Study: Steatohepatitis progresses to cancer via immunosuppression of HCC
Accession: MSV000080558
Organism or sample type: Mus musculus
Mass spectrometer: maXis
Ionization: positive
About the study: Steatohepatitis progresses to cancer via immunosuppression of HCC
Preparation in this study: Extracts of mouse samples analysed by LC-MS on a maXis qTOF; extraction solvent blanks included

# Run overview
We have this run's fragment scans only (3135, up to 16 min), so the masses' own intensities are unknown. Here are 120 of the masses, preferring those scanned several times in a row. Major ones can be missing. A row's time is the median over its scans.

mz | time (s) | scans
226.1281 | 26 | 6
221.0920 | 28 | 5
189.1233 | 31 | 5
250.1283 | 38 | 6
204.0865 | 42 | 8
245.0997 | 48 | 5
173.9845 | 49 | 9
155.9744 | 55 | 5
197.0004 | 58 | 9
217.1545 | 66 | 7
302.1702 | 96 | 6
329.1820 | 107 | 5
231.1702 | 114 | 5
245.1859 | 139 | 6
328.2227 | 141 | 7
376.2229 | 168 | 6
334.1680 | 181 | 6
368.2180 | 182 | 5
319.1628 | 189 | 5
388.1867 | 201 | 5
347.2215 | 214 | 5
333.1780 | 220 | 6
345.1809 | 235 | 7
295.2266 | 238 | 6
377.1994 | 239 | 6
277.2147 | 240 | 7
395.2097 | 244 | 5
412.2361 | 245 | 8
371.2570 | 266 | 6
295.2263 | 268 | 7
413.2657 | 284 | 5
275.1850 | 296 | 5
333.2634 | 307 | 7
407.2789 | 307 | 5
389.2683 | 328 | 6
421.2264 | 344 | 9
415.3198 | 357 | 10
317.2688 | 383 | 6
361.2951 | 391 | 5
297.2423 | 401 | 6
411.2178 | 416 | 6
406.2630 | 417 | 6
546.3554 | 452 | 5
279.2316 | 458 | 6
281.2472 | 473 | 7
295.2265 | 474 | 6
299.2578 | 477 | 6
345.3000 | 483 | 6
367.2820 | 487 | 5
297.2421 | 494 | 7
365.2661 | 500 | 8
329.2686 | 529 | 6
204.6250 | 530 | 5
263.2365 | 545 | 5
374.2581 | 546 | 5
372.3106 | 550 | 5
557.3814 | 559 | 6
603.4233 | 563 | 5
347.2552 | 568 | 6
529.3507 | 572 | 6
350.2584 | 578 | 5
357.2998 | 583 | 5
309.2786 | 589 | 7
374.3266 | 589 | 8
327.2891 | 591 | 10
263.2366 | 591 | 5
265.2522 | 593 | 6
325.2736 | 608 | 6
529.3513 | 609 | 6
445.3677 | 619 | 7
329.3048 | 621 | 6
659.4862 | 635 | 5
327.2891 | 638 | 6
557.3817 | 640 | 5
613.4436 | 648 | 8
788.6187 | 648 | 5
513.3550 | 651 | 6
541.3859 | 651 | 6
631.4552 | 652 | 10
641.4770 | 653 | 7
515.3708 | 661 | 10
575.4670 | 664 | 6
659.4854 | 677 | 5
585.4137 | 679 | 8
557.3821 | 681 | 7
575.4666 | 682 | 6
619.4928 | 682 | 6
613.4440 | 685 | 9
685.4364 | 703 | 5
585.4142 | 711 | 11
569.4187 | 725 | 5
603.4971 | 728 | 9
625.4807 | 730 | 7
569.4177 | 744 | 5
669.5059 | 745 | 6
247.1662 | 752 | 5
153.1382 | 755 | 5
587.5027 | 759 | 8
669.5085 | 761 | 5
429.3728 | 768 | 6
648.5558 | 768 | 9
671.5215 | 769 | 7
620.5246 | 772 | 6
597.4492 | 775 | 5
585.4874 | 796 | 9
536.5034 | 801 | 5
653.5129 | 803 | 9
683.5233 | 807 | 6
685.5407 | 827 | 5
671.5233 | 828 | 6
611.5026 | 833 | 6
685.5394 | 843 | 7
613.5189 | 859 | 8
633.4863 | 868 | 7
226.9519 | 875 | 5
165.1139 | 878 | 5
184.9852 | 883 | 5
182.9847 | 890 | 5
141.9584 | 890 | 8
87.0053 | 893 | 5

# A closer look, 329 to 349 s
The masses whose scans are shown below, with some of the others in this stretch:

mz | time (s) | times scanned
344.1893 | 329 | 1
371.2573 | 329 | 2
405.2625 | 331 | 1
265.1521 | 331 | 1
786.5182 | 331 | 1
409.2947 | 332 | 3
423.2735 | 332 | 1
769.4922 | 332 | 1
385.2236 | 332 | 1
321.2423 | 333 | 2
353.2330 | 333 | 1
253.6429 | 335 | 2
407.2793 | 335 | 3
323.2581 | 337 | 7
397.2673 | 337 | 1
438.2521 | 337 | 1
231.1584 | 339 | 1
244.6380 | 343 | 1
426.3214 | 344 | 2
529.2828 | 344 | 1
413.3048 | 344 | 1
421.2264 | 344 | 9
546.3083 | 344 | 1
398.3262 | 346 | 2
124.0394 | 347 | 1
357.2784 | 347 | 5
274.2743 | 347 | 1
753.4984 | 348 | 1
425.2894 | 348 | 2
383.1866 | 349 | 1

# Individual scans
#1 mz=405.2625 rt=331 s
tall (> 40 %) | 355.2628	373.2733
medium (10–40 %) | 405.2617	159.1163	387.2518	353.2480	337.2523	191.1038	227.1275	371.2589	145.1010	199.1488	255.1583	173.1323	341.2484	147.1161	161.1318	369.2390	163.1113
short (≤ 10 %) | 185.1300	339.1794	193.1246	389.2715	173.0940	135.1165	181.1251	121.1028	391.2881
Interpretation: The ion is C24H37O5+.

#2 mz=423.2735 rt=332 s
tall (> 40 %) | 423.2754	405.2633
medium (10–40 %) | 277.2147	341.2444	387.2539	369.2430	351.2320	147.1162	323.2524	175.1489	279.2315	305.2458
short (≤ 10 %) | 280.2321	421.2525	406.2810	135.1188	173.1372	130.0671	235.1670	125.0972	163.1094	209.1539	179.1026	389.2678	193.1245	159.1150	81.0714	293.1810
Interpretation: Best ion formula, uncertain: C24H39O6+. Confidence 0.83.
Chance of each structure for C24H38O6 [M+H]+:
  COC(=O)CCC(=O)C1CCC2C3C(O)CC4CC(O)CCC4(C)C3CC(O)C12C, p=0.14
  not listed, p=0.86
Peak assignments:
  423.2754 C24H39O6+ precursor
  405.2633 C24H37O5+ (loss of H2O)
  387.2539 C24H35O4+ (loss of 2 H2O)
  369.2430 C24H33O3+ (loss of 3 H2O)
  351.2320 C24H31O2+
  279.2315 C18H31O2+
  209.1539 C13H21O2+
  175.1489 C13H19+
  147.1162 C11H15+

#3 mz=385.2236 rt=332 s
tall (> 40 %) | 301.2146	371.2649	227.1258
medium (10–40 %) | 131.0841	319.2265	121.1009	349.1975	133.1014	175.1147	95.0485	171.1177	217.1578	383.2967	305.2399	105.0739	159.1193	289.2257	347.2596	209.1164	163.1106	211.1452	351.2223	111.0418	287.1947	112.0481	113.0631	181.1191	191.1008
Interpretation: By mass alone: 171.1177 C13H15+, 133.1014 C10H13+, 121.1009 C9H13+. Formula: undetermined. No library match.

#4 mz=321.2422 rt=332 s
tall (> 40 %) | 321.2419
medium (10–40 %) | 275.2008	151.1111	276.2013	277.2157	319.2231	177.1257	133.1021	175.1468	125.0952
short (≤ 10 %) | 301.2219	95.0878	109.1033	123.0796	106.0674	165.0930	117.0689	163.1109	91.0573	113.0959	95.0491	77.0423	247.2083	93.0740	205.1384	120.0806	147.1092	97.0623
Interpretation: Neutral losses: C2H6O to 275.2008. By mass alone: 133.1021 C10H13+, 120.0806 C8H10N+. Possible markers: 120.0806 (phenylalanine immonium). Formula: undetermined. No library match.

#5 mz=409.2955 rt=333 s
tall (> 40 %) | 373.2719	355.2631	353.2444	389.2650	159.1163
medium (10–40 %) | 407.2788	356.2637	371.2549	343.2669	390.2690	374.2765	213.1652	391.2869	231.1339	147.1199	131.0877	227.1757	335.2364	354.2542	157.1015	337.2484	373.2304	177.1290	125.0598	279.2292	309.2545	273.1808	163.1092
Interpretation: The ion is C24H41O5+. A better scan would help confirm this.

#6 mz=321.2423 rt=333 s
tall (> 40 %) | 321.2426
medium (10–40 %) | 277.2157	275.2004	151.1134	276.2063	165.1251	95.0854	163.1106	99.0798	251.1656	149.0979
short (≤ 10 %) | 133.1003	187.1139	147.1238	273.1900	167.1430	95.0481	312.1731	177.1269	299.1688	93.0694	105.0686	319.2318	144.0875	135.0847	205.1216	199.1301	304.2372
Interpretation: The ion is C20H33O3+.

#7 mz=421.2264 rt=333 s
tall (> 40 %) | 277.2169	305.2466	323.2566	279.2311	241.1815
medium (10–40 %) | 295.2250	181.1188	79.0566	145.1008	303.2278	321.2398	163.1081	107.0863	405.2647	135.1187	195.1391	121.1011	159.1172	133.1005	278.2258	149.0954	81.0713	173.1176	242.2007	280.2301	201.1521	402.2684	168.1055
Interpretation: Best ion formula, uncertain: C20H37O7S+. A better scan would help confirm this.

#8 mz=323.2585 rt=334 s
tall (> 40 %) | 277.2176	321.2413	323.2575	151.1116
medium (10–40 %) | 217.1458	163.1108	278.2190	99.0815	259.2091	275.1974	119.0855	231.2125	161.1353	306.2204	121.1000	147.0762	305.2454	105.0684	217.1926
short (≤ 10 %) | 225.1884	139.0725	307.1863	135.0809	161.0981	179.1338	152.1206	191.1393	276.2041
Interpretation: The ion is C20H35O3+.

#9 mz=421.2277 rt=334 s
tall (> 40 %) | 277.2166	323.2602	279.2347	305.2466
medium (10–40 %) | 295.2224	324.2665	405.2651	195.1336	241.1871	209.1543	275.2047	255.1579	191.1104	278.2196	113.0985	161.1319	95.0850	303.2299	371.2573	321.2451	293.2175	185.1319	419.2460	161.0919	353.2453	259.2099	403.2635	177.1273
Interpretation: Best ion formula, uncertain: C20H37O7S+. A better scan would help confirm this.

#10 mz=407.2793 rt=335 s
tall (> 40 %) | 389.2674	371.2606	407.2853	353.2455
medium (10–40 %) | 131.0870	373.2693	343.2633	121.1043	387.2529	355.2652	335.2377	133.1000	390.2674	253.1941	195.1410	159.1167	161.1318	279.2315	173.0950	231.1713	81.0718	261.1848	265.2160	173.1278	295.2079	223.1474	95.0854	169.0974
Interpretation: Neutral losses: CH2O2 + H2O to 343.2633. By mass alone: 169.0974 C8H13N2O2+, 161.1318 C12H17+, 159.1167 C12H15+, 95.0854 C7H11+. Formula: undetermined. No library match.

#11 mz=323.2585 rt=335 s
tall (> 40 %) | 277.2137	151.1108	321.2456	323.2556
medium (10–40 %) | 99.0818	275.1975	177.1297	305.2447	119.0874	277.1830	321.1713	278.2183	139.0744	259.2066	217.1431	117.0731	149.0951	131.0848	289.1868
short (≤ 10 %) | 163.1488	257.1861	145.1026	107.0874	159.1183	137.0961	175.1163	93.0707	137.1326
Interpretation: By mass alone: 163.1488 C12H19+, 137.1326 C10H17+, 93.0707 C7H9+. Formula: undetermined. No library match.

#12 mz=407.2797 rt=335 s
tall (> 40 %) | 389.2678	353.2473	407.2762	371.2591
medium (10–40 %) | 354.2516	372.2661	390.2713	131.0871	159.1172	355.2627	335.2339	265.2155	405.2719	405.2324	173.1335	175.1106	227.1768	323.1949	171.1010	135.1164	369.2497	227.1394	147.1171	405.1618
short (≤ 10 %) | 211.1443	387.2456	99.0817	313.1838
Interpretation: Neutral losses: 2 H2O to 371.2591, 3 H2O to 353.2473. Formula candidates: C24H39O5+ 0.95. Under C24H39O5+: peaks explained: 389.2678 C24H37O4+, 371.2591 C24H35O3+, 353.2473 C24H33O2+, 265.2155 C17H29O2+, 173.1335 C13H17+, 171.1010 C9H15O3+, 159.1172 C12H15+, 147.1171 C11H15+, 135.1164 C10H15+. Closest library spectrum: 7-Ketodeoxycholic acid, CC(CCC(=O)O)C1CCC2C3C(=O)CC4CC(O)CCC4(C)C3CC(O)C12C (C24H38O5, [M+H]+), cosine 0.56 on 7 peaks; too weak to name it.

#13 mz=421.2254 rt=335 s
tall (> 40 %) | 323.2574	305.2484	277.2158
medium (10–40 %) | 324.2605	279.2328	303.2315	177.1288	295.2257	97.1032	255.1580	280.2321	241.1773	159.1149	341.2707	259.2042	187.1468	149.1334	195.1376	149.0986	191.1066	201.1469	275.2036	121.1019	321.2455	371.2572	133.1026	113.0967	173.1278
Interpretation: Best ion formula, uncertain: C20H37O7S+.

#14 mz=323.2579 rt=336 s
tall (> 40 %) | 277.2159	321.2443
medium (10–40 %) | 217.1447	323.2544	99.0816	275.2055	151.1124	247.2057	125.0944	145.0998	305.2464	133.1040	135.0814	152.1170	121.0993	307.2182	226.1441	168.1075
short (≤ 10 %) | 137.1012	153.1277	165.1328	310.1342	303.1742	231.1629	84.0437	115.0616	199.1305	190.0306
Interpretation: The ion is C20H35O3+.

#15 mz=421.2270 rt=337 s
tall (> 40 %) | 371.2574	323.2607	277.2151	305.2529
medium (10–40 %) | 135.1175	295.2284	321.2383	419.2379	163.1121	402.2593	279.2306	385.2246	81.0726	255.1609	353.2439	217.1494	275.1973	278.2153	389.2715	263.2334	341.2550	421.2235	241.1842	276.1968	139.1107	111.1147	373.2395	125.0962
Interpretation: Best ion formula, uncertain: C20H37O7S+. A better scan would help confirm this.

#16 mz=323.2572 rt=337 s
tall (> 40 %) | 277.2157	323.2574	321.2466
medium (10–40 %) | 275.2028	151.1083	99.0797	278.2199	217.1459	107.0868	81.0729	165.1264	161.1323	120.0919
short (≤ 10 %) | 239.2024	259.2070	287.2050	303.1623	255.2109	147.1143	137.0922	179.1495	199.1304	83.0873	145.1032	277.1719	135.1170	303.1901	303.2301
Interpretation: Best ion formula, uncertain: C20H35O3+.

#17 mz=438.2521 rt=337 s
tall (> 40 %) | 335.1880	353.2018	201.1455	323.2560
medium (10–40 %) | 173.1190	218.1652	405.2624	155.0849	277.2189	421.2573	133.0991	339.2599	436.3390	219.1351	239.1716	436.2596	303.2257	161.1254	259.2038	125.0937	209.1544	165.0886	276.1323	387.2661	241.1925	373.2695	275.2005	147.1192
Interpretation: Best ion formula, uncertain: C20H40NO7S+. Another ion of the same compound would help confirm this.

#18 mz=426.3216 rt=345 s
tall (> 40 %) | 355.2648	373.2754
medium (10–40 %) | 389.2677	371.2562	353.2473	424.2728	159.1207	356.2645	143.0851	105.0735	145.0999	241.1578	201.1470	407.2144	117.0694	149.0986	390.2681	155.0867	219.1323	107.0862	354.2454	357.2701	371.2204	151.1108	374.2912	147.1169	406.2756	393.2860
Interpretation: [M+NH4]+ of C24H40O5; probably cholic acid, CC(CCC(=O)O)C1CCC2C3C(O)CC4CC(O)CCC4(C)C3CC(O)C12C or a near isomer.

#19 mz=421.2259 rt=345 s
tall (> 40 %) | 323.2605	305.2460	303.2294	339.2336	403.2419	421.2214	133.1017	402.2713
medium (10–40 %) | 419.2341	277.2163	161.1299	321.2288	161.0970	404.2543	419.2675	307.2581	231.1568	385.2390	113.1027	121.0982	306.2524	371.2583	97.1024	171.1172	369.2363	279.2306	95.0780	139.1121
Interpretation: Best ion formula, uncertain: C20H37O7S+. A better scan would help confirm this.

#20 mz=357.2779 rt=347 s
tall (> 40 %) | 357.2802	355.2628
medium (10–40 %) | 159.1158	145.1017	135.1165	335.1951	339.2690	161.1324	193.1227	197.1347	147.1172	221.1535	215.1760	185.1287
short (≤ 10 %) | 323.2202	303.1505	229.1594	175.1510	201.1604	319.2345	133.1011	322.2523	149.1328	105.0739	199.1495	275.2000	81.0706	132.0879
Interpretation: The ion is C24H37O2+.

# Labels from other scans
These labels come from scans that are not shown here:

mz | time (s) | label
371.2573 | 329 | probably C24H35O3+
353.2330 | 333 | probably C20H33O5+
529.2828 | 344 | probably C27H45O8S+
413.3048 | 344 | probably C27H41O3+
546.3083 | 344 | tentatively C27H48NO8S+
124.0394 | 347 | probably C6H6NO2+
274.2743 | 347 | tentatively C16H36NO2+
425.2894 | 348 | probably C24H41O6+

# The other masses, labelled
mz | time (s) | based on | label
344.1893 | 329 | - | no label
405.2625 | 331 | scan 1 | probably C24H37O5+
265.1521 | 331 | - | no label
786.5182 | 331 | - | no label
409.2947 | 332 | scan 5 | probably C24H41O5+
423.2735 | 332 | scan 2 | tentatively C24H39O6+
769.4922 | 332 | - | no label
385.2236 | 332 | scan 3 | no label
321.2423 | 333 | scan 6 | probably C20H33O3+
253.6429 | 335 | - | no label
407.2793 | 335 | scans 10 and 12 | no label
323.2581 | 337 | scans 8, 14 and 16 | probably C20H35O3+
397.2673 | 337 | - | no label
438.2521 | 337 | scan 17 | tentatively C20H40NO7S+
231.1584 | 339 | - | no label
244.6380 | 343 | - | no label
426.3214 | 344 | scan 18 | likely cholic acid or an isomer, C24H40O5 [M+NH4]+
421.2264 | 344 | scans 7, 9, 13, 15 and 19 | tentatively C20H37O7S+
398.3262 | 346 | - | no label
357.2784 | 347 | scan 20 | probably C24H37O2+
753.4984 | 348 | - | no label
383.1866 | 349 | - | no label